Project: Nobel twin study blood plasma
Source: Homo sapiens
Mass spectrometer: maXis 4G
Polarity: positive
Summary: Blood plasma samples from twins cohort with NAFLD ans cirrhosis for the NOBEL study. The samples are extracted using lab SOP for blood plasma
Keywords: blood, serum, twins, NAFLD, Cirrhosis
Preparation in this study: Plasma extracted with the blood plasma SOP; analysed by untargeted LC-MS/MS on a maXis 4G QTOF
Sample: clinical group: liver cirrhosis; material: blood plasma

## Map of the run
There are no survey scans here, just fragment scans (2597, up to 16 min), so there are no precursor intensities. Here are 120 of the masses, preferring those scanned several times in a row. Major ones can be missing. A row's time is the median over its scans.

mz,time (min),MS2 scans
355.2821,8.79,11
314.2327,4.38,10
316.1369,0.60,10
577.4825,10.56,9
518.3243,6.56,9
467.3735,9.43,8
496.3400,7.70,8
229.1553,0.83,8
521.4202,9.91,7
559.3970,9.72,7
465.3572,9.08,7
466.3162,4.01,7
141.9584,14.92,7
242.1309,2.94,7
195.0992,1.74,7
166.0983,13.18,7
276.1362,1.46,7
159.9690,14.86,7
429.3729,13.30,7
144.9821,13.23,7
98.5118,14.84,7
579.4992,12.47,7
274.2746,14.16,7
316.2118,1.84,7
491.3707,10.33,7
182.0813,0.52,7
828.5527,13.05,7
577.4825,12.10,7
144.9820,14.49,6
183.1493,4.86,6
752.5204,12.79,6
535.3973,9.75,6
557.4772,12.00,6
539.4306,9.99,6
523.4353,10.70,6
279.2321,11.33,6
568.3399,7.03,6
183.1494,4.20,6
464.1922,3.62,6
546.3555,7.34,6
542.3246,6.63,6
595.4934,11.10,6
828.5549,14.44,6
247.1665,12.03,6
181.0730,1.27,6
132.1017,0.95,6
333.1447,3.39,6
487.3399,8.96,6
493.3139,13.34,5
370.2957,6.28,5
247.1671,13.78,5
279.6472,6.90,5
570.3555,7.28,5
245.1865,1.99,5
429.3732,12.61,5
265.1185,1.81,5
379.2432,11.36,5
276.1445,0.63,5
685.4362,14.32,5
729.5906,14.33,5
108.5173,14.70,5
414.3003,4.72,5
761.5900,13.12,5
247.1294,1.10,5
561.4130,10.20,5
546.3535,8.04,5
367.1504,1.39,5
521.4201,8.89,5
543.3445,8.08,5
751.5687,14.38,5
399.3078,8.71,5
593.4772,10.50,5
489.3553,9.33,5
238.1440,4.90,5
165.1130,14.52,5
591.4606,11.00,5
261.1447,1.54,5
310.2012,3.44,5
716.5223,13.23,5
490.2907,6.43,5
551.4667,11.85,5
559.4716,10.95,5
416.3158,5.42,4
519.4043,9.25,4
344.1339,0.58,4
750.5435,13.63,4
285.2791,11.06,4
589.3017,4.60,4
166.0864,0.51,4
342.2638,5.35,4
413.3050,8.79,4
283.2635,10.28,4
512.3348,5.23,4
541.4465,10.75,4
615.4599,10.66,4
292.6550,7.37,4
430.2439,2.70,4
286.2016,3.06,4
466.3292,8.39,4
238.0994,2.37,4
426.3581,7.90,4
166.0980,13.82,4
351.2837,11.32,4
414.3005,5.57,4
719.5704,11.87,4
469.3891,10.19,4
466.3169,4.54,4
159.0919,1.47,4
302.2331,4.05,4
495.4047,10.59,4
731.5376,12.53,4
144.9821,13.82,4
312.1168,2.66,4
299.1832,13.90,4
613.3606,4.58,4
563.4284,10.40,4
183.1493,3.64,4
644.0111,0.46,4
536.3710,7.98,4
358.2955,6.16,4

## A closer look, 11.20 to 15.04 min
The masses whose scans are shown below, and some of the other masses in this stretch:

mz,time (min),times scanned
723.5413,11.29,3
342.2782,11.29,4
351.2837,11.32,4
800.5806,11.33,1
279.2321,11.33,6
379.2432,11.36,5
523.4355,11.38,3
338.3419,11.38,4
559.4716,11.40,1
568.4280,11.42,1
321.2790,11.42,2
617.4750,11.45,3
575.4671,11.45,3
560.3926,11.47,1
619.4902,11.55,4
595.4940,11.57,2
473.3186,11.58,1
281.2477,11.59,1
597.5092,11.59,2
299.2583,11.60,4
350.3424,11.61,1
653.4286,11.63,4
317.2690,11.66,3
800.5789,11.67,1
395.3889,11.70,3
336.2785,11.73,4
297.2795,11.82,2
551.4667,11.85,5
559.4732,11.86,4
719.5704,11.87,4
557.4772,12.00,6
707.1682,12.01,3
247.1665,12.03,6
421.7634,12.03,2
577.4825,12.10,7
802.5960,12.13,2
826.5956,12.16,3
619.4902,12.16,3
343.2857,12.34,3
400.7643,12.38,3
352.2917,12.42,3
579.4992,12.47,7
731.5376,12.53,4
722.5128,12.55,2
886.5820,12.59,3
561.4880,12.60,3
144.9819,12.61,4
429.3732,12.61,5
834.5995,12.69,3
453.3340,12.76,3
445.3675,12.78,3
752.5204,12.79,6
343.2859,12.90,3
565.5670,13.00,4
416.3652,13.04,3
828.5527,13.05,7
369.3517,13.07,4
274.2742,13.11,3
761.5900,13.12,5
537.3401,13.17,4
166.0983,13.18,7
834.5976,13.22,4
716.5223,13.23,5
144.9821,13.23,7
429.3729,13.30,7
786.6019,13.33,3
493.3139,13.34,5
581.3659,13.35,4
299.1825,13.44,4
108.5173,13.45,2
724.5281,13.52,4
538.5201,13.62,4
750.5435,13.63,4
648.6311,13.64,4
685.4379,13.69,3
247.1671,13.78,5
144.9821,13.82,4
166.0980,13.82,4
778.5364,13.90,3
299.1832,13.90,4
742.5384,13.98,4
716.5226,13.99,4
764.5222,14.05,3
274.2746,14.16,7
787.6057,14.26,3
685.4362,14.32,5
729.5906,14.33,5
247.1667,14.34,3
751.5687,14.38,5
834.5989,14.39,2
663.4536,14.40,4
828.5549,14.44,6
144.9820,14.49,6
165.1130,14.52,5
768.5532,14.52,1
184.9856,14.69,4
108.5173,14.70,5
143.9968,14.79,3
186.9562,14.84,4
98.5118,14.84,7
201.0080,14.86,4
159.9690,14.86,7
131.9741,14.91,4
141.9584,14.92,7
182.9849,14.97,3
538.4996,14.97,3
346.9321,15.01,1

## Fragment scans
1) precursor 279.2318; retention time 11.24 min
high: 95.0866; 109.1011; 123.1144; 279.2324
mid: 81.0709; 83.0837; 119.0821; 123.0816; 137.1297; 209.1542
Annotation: The ion is C18H31O2+.

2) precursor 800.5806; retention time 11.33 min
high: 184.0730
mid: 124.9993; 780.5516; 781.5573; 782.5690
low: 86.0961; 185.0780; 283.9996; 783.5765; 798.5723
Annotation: Best ion formula, uncertain: C44H83NO9P+. (p = 0.88). Class: Glycerophospholipids.
Peak formulas, by exact mass: 782.5690 C44H81NO8P+; 184.0730 C5H15NO4P+; 124.9993 C2H6O4P+

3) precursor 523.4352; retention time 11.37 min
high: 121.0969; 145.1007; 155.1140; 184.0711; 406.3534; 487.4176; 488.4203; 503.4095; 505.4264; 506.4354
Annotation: Small ions: 145.1007 C11H13+, 121.0969 C4H13N2O2+.

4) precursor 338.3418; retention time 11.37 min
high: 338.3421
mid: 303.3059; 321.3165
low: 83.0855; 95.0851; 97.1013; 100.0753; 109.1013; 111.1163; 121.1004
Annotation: The ion is C22H44NO+. This scan alone may not settle the call.

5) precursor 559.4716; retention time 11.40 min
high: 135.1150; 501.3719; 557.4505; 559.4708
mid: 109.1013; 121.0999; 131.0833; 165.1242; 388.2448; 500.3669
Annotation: The ion is C36H63O4+. This scan alone may not settle the call. Much of the strong signal is not assigned to this ion.

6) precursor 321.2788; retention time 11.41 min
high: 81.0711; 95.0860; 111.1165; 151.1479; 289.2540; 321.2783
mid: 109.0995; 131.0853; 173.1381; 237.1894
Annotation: The ion is C21H37O2+.

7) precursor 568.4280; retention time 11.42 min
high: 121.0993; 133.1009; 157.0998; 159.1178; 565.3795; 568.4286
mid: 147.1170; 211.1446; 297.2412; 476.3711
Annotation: Small ions: 147.1170 C11H15+, 133.1009 C10H13+.

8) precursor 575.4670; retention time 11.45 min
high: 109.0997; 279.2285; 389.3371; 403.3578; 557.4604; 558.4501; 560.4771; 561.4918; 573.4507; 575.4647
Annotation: Best ion formula, uncertain: C36H63O5+.

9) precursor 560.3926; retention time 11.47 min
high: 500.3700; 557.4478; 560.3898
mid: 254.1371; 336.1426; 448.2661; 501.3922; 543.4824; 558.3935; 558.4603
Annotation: Losses from the precursor: C2H4O2 to 500.3700.

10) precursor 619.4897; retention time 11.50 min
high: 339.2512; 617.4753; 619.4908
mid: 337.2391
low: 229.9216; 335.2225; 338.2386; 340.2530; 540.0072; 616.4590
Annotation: Best ion formula, uncertain: C36H68NaO6+. This scan alone may not settle the call.

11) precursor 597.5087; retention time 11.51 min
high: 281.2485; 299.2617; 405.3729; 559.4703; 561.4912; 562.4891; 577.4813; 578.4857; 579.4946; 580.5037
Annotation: Best ion formula, uncertain: C36H69O6+.

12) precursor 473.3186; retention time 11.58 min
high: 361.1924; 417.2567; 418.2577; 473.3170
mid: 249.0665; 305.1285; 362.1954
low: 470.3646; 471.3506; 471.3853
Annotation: The ion is C29H46O3P+. This scan alone may not settle the call.

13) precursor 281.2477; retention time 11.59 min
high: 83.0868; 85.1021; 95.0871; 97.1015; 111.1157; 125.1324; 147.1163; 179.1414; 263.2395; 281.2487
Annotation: The ion is C18H33O2+. This scan alone may not settle the call.

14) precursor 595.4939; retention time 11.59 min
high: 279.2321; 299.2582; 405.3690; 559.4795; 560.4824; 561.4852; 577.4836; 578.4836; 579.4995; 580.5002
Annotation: The ion is C36H67O6+.

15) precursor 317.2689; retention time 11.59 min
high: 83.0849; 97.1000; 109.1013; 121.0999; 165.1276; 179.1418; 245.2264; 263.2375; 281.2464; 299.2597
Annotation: The ion is C18H37O4+. (p = 1.00). Class: Fatty Acyls.
Peak formulas, by exact mass: 281.2464 C18H33O2+; 263.2375 C18H31O+; 245.2264 C18H29+; 165.1276 C11H17O+; 109.1013 C8H13+; 83.0849 C6H11+

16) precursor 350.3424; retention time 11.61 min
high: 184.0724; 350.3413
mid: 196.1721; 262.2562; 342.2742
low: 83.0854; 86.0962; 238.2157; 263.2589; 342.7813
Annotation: Small ions: 86.0962 C5H12N+, 83.0854 C6H11+.

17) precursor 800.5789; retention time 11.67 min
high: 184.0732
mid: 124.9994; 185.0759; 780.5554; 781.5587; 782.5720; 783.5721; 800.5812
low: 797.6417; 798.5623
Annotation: Best ion formula, uncertain: C44H83NO9P+. (p = 0.88). Class: Glycerophospholipids.
Peak formulas, by exact mass: 800.5812 precursor; 184.0732 C5H15NO4P+; 124.9994 C2H6O4P+

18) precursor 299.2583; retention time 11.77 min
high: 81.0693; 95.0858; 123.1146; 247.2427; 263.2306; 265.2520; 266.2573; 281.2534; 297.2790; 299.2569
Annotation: Best ion formula, uncertain: C18H35O3+.

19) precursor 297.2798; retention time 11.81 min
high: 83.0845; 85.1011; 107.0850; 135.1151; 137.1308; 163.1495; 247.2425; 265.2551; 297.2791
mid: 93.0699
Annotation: The ion is C19H37O2+. This scan alone may not settle the call.

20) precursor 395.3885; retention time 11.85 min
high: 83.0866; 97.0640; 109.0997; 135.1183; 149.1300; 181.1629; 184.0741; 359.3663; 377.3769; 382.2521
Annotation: Losses from the precursor: H2O to 377.3769, 2 H2O to 359.3663.

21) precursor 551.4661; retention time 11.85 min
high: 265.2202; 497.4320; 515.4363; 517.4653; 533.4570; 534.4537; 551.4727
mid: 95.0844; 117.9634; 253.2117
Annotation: Best ion formula, uncertain: C34H63O5+. This scan alone may not settle the call.

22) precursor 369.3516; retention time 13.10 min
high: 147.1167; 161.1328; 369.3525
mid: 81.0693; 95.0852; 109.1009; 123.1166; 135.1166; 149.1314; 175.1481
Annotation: Tentatively 5-beta-cholestan-3-beta,6-beta-diol, CC(C)CCCC(C)C1CCC2C3CC(O)C4CC(O)CCC4(C)C3CCC12C or a related isomer (C27H48O2, [M+H-2H2O]+). (p = 0.68). Class: Steroids and steroid derivatives.
Peak formulas, by exact mass: 369.3525 precursor; 175.1481 C13H19+; 161.1328 C12H17+; 149.1314 C11H17+; 147.1167 C11H15+; 135.1166 C10H15+; 123.1166 C9H15+; 109.1009 C8H13+; 95.0852 C7H11+; 81.0693 C6H9+

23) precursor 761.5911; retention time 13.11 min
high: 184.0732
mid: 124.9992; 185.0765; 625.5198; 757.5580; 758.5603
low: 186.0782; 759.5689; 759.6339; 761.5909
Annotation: Likely the lipid PC 34:1 (C42H82NO8P, [M+H]+). The selected precursor is its M+1 isotope peak. (p = 0.87)

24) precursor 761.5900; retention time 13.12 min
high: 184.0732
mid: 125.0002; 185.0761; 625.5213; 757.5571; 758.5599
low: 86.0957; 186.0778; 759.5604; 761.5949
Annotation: Likely the lipid PC 34:1 (C42H82NO8P, [M+H]+). The selected precursor is its M+1 isotope peak. (p = 0.87)

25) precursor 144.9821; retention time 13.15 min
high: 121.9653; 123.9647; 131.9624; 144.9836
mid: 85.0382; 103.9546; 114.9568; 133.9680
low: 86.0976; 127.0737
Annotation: Likely inorganic or metal-containing ion. (p = 0.80)

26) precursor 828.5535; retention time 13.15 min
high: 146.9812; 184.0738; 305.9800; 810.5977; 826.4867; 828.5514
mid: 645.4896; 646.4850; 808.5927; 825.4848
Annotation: Likely the lipid PC 40:9 (C48H78NO8P, [M+H]+). (p = 0.83).
Peak formulas, by exact mass: 828.5514 precursor; 645.4896 C46H63NO+•; 184.0738 C5H15NO4P+

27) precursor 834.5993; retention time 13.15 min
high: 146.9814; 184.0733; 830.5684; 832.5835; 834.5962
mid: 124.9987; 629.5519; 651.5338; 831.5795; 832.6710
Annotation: Likely formula C48H84NO8P ([M+H]+, ion C48H85NO8P+). (p = 0.74). Class: Glycerophospholipids.
Peak formulas, by exact mass: 834.5962 precursor; 651.5338 C43H71O4+; 629.5519 C44H71NO+•; 184.0733 C5H15NO4P+; 124.9987 C2H6O4P+

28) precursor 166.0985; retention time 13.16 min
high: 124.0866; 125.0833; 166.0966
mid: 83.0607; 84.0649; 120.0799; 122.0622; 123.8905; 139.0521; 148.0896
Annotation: Losses from the precursor: C2H2O to 124.0866. Small ions: 124.0866 C6H10N3+, 83.0607 C4H7N2+.

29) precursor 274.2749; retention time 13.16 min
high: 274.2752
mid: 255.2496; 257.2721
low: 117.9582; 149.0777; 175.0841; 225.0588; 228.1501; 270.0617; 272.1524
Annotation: The ion is C16H36NO2+. This scan alone may not settle the call.

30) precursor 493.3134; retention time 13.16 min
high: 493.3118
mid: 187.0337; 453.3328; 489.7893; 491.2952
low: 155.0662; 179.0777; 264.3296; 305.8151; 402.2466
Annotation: Best ion formula, uncertain: C26H46NaO7+. This spectrum alone may not be enough to confirm it.

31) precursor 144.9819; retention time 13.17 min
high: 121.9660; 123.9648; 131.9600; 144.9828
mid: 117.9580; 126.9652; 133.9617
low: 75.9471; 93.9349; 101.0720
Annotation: Likely inorganic or metal-containing ion. (p = 0.80)

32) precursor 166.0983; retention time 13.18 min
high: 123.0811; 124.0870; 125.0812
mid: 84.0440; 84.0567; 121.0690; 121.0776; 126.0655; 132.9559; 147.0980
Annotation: Losses from the precursor: C2H2O to 124.0870, CH3NO to 121.0776. Small ions: 126.0655 C5H8N3O+, 124.0870 C6H10N3+, 84.0440 C4H6NO+. Possible markers: 84.0440 (glutamate or glutamine fragment).

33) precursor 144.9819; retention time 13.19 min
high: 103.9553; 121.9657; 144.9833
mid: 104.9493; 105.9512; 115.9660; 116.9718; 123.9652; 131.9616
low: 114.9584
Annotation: Likely inorganic or metal-containing ion. (p = 0.80)

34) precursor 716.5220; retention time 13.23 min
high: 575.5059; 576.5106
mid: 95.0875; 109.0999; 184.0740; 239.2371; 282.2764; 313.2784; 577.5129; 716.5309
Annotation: The ion is C39H75NO8P+. This scan alone may not settle the call.

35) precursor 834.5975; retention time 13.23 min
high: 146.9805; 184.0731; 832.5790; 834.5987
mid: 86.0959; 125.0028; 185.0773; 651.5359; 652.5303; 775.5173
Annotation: Likely the lipid PC 40:6 (C48H84NO8P, [M+H]+). This scan alone may not settle the call. (p = 0.81).
Peak formulas, by exact mass: 834.5987 precursor; 652.5303 C42H70NO4+; 184.0731 C5H15NO4P+; 86.0959 C5H12N+

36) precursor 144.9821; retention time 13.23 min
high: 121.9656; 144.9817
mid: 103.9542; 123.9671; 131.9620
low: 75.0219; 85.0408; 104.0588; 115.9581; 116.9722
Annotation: Likely inorganic or metal-containing ion. (p = 0.80)

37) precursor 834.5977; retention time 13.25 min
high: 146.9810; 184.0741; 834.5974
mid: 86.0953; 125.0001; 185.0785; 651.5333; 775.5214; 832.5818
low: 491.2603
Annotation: Best ion formula, uncertain: C46H86NNaO8P+.

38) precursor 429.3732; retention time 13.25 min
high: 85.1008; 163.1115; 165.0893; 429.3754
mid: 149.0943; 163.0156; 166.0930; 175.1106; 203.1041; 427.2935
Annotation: Small ions: 163.1115 C11H15O+, 85.1008 C6H13+.

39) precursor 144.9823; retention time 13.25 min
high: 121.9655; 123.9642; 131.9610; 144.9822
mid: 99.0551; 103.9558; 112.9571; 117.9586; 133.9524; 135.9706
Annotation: Likely inorganic or metal-containing ion. (p = 0.80)

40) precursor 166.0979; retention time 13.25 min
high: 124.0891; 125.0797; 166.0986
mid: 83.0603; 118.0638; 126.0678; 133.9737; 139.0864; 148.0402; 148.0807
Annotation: Best ion formula, uncertain: C8H12N3O+. This scan alone may not settle the call.

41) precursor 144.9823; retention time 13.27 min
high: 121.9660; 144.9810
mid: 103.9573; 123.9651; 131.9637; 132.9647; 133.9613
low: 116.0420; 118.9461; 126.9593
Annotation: Likely inorganic or metal-containing ion. (p = 0.80)

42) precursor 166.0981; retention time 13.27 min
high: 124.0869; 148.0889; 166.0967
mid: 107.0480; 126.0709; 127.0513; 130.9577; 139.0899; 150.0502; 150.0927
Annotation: Best ion formula, uncertain: C8H12N3O+. This scan alone may not settle the call.

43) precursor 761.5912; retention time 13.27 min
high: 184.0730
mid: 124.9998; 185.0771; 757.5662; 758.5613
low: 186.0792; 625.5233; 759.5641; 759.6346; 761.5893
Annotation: Likely the lipid PC 34:1 (C42H82NO8P, [M+H]+). The selected precursor is its M+1 isotope peak. (p = 0.87)

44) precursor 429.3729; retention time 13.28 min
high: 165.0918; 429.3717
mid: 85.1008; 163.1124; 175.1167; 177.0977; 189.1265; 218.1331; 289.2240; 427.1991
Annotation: Best ion formula, uncertain: C29H49O2+.

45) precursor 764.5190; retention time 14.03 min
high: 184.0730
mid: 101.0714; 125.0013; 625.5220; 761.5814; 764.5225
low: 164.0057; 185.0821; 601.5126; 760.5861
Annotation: The ion is C41H76NNaO8P+. (p = 0.96) Class: Glycerophospholipids. Another ion of the same compound would help confirm this.

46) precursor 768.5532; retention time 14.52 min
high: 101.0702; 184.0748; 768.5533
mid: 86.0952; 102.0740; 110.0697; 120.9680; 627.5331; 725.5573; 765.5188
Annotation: The ion is C43H79NO8P+. (p = 0.95). Class: Glycerophospholipids.
Peak formulas, by exact mass: 768.5533 precursor; 627.5331 C41H71O4+; 184.0748 C12H10NO+; 120.9680 C2H2O4P+

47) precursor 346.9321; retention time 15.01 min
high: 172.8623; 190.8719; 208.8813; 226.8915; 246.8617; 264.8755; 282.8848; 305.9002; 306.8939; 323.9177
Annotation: Likely inorganic or metal-containing ion. (p = 0.65)

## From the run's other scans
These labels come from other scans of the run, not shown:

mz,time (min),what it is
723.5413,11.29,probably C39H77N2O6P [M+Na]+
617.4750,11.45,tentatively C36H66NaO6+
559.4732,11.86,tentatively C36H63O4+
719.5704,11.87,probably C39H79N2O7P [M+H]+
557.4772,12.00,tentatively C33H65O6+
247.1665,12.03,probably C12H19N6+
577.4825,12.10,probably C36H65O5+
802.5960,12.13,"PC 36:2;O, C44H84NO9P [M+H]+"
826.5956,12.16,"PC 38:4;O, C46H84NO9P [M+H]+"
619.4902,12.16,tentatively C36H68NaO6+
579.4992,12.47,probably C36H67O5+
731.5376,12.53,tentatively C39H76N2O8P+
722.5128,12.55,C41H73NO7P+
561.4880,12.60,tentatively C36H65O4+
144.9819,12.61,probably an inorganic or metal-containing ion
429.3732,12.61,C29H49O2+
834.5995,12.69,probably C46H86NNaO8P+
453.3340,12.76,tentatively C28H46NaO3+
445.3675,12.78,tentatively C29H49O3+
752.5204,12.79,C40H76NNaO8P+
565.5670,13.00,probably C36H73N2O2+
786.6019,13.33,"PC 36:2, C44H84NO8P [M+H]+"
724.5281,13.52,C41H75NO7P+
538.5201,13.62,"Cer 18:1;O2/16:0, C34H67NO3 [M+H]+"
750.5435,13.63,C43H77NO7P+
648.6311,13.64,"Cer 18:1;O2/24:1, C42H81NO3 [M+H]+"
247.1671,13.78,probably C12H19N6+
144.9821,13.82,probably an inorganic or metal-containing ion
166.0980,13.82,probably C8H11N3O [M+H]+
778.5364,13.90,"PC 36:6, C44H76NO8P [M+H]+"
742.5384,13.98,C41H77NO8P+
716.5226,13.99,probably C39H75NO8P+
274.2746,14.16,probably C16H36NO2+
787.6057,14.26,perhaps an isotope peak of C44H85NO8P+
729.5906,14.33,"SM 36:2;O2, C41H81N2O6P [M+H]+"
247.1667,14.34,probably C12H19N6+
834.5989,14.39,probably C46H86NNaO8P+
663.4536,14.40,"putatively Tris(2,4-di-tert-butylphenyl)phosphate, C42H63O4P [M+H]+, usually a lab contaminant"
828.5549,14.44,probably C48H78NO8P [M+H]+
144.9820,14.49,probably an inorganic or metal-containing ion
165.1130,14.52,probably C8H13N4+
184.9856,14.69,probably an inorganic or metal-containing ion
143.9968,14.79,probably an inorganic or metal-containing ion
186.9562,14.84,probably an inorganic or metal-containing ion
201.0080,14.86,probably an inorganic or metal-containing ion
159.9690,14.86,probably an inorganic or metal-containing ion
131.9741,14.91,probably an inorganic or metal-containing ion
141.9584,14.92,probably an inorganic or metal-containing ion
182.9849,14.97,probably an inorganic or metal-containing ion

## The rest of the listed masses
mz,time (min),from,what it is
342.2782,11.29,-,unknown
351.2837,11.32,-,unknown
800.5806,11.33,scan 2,tentatively C44H83NO9P+
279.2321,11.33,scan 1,probably C18H31O2+
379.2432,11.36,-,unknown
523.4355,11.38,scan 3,unknown
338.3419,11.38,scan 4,probably C22H44NO+
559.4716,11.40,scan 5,probably C36H63O4+ (the spectrum may be mixed)
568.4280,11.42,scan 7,unknown
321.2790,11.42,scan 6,probably C21H37O2+
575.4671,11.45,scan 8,tentatively C36H63O5+
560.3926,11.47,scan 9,unknown
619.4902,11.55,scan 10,tentatively C36H68NaO6+
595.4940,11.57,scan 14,probably C36H67O6+
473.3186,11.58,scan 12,probably C29H46O3P+
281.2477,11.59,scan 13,probably C18H33O2+
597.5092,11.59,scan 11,tentatively C36H69O6+
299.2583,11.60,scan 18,tentatively C18H35O3+
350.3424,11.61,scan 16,unknown
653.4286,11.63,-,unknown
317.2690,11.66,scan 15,C18H37O4+
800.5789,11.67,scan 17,tentatively C44H83NO9P+
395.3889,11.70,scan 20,unknown
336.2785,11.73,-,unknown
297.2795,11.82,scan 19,probably C19H37O2+
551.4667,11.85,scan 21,tentatively C34H63O5+
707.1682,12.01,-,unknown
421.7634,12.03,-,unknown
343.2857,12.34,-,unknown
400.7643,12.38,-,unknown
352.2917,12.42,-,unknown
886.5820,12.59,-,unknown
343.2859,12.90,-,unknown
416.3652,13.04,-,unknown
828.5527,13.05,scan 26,"likely PC 40:9, C48H78NO8P [M+H]+"
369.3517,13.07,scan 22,"tentatively 5-beta-cholestan-3-beta,6-beta-diol or an isomer, C27H48O2 [M+H-2H2O]+"
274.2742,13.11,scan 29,probably C16H36NO2+
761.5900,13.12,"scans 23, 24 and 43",perhaps an isotope peak of C42H83NO8P+
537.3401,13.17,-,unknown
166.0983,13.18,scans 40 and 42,tentatively C8H12N3O+
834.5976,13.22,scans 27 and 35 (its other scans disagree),"likely PC 40:6, C48H84NO8P [M+H]+"
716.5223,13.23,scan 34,probably C39H75NO8P+
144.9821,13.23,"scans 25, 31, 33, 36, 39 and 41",probably an inorganic or metal-containing ion
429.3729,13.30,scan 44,tentatively C29H49O2+
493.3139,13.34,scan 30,tentatively C26H46NaO7+
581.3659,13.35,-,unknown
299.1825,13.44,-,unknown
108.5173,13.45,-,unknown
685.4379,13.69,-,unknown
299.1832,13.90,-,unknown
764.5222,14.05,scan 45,probably C41H76NNaO8P+
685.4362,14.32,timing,"probably [M+Na]+ of the molecule that gives 663.4536 (putatively Tris(2,4-di-tert-butylphenyl)phosphate), usually a lab contaminant"
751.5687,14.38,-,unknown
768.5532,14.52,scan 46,C43H79NO8P+
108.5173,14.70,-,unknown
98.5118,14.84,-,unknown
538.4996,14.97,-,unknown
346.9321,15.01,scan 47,probably an inorganic or metal-containing ion

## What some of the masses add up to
- At 14.40 min, 2 masses probably come from one molecule, putatively Tris(2,4-di-tert-butylphenyl)phosphate (C42H63O4P), usually a lab contaminant: 663.4536 [M+H]+ and 685.4362 [M+Na]+.